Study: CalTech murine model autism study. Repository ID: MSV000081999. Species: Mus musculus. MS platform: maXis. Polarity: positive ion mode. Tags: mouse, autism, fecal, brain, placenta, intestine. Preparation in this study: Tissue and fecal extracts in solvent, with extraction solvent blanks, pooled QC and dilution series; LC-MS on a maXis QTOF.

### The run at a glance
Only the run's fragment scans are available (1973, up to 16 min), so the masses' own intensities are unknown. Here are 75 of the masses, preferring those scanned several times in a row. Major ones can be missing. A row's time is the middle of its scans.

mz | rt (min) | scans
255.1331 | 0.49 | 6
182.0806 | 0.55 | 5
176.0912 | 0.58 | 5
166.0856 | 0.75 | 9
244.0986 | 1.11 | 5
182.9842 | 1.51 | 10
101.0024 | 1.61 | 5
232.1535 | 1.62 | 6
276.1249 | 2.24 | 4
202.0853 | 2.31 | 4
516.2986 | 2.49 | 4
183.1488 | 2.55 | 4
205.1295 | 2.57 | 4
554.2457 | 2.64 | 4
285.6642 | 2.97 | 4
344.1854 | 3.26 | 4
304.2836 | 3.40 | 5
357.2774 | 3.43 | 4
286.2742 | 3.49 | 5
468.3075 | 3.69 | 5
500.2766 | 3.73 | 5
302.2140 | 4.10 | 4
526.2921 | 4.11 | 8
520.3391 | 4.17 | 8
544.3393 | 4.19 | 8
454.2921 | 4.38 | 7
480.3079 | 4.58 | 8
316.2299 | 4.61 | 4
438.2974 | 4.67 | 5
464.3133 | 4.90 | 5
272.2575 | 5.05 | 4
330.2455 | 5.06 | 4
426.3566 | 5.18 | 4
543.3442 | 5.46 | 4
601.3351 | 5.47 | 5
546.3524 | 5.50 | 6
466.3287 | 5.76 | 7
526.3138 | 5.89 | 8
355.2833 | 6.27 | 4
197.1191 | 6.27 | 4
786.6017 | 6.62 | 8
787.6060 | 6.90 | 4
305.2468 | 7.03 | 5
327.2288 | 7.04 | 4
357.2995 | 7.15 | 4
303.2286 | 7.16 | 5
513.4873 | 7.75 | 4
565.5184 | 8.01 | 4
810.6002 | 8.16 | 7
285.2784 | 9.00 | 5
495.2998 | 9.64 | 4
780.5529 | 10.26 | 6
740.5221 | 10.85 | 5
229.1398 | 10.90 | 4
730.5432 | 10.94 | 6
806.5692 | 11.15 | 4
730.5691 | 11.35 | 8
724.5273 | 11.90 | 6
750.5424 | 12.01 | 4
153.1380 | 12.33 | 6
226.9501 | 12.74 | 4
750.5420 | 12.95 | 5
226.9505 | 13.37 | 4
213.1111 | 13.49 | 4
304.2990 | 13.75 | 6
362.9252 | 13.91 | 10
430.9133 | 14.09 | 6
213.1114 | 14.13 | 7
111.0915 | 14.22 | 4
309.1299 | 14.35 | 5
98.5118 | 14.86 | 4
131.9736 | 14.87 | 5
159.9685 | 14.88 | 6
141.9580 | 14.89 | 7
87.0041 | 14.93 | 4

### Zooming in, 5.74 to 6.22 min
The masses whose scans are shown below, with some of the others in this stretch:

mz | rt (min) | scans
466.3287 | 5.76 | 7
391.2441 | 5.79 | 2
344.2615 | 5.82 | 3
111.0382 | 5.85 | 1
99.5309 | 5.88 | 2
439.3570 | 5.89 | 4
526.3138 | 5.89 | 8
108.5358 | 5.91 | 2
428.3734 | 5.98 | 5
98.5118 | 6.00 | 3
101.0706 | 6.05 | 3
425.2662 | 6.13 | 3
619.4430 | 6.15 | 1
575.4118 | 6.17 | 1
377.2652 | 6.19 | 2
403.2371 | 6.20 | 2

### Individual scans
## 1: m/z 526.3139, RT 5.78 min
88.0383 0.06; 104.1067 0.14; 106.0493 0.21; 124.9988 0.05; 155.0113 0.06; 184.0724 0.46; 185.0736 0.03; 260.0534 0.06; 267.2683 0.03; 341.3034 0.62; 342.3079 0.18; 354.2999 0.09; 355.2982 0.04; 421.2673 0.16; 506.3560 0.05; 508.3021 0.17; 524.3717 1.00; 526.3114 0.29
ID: Composition C24H49NO9P+; not identified further. Class: Glycerophospholipids.
Fragment ions:
  m/z 88.0383 C3H6NO2+
  m/z 104.1067 C5H14NO+
  m/z 106.0493 C3H8NO3+
  m/z 124.9988 C2H6O4P+
  m/z 184.0724 C5H15NO4P+
  m/z 341.3034 C21H41O3+ (loss of C3H8NO6P)
  m/z 354.2999 C21H40NO3+ (loss of C3H9O6P)
  m/z 421.2673 C21H42O6P+ (loss of C3H7NO3)
  m/z 508.3021 C24H47NO8P+ (loss of H2O)
  m/z 526.3114 precursor

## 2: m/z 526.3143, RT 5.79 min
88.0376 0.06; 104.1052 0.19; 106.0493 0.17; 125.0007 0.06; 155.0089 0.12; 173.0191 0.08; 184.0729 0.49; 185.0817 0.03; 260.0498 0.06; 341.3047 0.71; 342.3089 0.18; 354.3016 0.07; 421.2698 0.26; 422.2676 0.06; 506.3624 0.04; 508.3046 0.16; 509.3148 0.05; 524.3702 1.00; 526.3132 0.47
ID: Composition C24H49NO9P+; not identified further. Class: Glycerophospholipids.
Fragment ions:
  m/z 106.0493 C3H8NO3+
  m/z 125.0007 C2H6O4P+
  m/z 155.0089 C3H8O5P+
  m/z 173.0191 C3H10O6P+
  m/z 184.0729 C5H15NO4P+
  m/z 341.3047 C21H41O3+ (loss of C3H8NO6P)
  m/z 354.3016 C21H40NO3+ (loss of C3H9O6P)
  m/z 421.2698 C21H42O6P+ (loss of C3H7NO3)
  m/z 422.2676 C20H41NO6P+ (loss of C4H8O3)
  m/z 508.3046 C24H47NO8P+ (loss of H2O)
  m/z 526.3132 precursor

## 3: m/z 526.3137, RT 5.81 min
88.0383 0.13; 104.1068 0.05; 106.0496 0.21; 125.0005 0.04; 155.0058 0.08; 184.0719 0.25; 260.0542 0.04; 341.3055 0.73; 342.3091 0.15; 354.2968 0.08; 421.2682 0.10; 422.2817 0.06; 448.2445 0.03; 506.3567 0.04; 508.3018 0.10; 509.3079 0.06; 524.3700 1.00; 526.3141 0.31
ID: Composition C24H49NO9P+; not identified further. Class: Glycerophospholipids.
Fragment ions:
  m/z 88.0383 C3H6NO2+
  m/z 104.1068 C5H14NO+
  m/z 106.0496 C3H8NO3+
  m/z 125.0005 C2H6O4P+
  m/z 184.0719 C5H15NO4P+
  m/z 341.3055 C21H41O3+ (loss of C3H8NO6P)
  m/z 354.2968 C21H40NO3+ (loss of C3H9O6P)
  m/z 421.2682 C21H42O6P+ (loss of C3H7NO3)
  m/z 508.3018 C24H47NO8P+ (loss of H2O)
  m/z 526.3141 precursor

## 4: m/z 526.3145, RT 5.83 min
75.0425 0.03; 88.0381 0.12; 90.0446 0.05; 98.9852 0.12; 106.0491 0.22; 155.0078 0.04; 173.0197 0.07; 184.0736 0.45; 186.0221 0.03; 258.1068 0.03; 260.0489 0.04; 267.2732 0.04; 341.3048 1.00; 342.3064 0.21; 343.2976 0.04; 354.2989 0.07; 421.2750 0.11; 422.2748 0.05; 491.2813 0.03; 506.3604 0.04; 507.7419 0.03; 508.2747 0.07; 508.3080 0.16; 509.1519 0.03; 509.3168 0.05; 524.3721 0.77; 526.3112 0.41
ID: Likely the lipid LPS 18:0 (C24H48NO9P, [M+H]+).
Fragment ions:
  m/z 88.0381 C3H6NO2+
  m/z 106.0491 C3H8NO3+
  m/z 173.0197 C3H10O6P+
  m/z 184.0736 C5H15NO4P+
  m/z 341.3048 C21H41O3+ (loss of C3H8NO6P)
  m/z 354.2989 C21H40NO3+ (loss of C3H9O6P)
  m/z 526.3112 precursor

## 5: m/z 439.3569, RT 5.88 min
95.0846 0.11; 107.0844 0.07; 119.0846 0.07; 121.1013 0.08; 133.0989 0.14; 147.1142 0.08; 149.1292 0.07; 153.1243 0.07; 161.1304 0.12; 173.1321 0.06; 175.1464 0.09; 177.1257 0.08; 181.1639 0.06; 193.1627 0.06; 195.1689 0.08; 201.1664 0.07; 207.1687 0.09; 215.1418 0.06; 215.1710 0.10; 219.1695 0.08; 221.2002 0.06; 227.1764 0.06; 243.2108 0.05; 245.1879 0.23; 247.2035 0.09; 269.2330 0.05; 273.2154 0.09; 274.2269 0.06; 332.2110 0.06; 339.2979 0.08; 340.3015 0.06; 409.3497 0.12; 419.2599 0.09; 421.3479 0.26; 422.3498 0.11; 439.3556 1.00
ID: Composition C30H47O2+; not identified further.

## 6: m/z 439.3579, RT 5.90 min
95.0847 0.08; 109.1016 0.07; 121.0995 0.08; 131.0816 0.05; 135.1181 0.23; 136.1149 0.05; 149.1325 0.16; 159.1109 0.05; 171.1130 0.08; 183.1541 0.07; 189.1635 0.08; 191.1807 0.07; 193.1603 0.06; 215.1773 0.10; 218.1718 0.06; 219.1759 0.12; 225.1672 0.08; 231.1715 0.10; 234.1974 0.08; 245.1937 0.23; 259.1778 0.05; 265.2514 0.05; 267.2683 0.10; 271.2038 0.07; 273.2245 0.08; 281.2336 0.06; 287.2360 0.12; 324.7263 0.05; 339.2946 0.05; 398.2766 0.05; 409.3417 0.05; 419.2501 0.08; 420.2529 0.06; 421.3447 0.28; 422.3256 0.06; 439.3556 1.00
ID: Tentative composition C30H47O2+.

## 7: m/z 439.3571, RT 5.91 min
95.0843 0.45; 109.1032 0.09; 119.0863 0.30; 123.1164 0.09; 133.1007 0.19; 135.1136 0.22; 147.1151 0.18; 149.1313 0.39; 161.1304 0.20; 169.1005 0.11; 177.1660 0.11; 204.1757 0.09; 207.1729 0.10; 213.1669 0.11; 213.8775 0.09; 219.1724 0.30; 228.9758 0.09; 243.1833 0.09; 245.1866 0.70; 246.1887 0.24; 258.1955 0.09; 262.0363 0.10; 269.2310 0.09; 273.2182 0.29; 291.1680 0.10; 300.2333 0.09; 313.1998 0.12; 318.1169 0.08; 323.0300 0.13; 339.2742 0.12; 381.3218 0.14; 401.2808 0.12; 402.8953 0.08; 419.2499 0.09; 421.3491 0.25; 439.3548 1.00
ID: Composition C30H47O2+; not identified further.

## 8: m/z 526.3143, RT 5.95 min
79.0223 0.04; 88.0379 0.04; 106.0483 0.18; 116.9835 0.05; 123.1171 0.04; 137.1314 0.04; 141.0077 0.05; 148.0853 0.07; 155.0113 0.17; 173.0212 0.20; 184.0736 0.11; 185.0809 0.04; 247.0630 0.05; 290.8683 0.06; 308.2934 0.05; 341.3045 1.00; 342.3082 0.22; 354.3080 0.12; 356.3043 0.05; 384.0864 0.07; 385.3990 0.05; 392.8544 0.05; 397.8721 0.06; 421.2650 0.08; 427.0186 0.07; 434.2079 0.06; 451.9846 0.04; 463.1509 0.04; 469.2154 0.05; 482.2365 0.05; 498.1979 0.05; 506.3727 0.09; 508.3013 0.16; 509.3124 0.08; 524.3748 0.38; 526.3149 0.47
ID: Likely the lipid LPS 18:0 (C24H48NO9P, [M+H]+).
Fragment ions:
  m/z 88.0379 C3H6NO2+
  m/z 106.0483 C3H8NO3+
  m/z 123.1171 C9H15+
  m/z 137.1314 C10H17+
  m/z 173.0212 C3H10O6P+
  m/z 185.0809 C9H13O4+
  m/z 308.2934 C20H38NO+
  m/z 341.3045 C21H41O3+ (loss of C3H8NO6P)
  m/z 508.3013 C24H47NO8P+ (loss of H2O)
  m/z 526.3149 precursor

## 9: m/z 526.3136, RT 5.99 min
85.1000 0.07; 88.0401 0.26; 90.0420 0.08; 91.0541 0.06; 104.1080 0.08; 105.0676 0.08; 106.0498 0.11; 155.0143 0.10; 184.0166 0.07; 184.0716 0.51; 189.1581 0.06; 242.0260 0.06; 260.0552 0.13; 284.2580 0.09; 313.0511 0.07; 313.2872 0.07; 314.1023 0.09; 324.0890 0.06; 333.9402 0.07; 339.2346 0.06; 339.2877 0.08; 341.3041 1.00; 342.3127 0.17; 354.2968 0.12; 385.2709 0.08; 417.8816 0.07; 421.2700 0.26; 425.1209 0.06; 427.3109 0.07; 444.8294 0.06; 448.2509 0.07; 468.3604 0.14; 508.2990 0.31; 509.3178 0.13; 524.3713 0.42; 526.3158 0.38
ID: Likely the lipid LPS 18:0 (C24H48NO9P, [M+H]+).
Fragment ions:
  m/z 85.1000 C6H13+
  m/z 88.0401 C3H6NO2+
  m/z 91.0541 C7H7+
  m/z 104.1080 C5H14NO+
  m/z 106.0498 C3H8NO3+
  m/z 184.0166 C7H7NO3P+
  m/z 184.0716 C5H15NO4P+
  m/z 284.2580 C17H34NO2+
  m/z 313.2872 C23H37+
  m/z 339.2877 C21H39O3+ (loss of C3H10NO6P)
  m/z 341.3041 C21H41O3+ (loss of C3H8NO6P)
  m/z 354.2968 C21H40NO3+ (loss of C3H9O6P)
  m/z 385.2709 C18H42O6P+ (loss of C6H7NO3)
  m/z 421.2700 C21H42O6P+ (loss of C3H7NO3)
  m/z 508.2990 C24H47NO8P+ (loss of H2O)
  m/z 526.3158 precursor

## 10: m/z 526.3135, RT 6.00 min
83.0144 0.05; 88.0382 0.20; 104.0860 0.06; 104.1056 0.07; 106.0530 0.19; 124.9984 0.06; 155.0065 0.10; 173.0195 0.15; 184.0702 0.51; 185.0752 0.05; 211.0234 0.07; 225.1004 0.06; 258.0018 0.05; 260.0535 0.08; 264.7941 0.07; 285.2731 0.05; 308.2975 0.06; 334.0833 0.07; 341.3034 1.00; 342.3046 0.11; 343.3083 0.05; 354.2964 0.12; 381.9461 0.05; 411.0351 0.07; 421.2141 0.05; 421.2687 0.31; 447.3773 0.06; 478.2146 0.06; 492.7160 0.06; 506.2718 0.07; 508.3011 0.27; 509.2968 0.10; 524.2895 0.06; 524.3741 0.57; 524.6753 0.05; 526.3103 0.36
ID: Likely the lipid LPS 18:0 (C24H48NO9P, [M+H]+).
Fragment ions:
  m/z 88.0382 C3H6NO2+
  m/z 104.1056 C5H14NO+
  m/z 124.9984 C2H6O4P+
  m/z 173.0195 C3H10O6P+
  m/z 211.0234 C9H7O6+
  m/z 341.3034 C21H41O3+ (loss of C3H8NO6P)
  m/z 354.2964 C21H40NO3+ (loss of C3H9O6P)
  m/z 421.2687 C21H42O6P+ (loss of C3H7NO3)
  m/z 508.3011 C24H47NO8P+ (loss of H2O)
  m/z 526.3103 precursor

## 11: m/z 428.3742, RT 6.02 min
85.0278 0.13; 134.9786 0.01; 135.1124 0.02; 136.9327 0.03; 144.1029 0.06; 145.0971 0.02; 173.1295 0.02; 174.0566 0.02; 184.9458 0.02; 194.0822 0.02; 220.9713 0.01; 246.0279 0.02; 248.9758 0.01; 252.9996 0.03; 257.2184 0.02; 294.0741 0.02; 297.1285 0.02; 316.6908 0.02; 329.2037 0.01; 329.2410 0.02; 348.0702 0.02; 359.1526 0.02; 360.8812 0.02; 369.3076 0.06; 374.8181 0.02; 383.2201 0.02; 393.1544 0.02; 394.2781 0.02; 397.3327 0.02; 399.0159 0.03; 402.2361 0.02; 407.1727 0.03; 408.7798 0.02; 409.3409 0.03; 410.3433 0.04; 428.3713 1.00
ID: Tentative composition C25H50NO4+.

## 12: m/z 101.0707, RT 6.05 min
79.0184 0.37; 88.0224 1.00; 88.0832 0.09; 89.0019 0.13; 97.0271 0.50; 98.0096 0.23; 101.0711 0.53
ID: C4H9N2O+; most likely C4H8N2O as [M+H]+. No structure assigned. Much of the strong signal is not assigned to this ion.

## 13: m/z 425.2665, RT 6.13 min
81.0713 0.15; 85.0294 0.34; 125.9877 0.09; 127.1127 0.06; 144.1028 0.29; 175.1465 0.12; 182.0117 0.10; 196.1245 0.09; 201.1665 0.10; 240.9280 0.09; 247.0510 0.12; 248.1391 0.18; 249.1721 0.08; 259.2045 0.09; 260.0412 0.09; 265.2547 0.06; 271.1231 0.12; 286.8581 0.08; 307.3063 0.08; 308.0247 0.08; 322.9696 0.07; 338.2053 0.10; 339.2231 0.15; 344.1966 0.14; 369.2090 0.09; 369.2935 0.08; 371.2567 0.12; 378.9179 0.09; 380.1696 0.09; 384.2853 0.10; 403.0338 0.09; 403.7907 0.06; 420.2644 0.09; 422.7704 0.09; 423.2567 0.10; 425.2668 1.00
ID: Tentative composition C27H37O4+. A better scan would help confirm this.

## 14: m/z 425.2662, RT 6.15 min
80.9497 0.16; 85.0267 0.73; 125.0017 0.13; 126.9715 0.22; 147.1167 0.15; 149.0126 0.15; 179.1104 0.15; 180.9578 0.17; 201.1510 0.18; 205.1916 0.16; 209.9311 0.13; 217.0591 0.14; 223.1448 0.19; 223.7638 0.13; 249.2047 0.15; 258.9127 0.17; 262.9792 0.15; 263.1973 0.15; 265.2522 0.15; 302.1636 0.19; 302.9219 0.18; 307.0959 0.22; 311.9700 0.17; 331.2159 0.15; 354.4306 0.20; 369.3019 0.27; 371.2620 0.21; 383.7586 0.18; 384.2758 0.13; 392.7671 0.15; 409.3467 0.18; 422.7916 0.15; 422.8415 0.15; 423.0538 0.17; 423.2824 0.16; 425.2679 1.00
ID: Tentative composition C27H37O4+. A better scan would help confirm this. Much of the strong signal is not assigned to this ion.

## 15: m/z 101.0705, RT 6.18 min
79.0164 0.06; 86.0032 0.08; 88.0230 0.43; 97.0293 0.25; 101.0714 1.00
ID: C4H9N2O+; most likely C4H8N2O as [M+H]+. No structure assigned.

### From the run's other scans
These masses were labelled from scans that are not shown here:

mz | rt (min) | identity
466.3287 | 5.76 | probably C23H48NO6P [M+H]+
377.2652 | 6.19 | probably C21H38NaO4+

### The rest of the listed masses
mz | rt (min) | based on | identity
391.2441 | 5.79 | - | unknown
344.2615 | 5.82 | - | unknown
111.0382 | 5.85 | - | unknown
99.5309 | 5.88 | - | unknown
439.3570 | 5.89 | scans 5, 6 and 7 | probably C30H47O2+
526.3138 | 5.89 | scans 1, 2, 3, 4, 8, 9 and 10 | likely LPS 18:0, C24H48NO9P [M+H]+
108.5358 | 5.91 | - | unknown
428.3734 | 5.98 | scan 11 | tentatively C25H50NO4+
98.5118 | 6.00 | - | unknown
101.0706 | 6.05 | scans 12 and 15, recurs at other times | probably C4H8N2O [M+H]+ (the spectrum may be mixed) (perhaps background, or a peak's tail)
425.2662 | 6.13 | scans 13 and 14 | tentatively C27H37O4+
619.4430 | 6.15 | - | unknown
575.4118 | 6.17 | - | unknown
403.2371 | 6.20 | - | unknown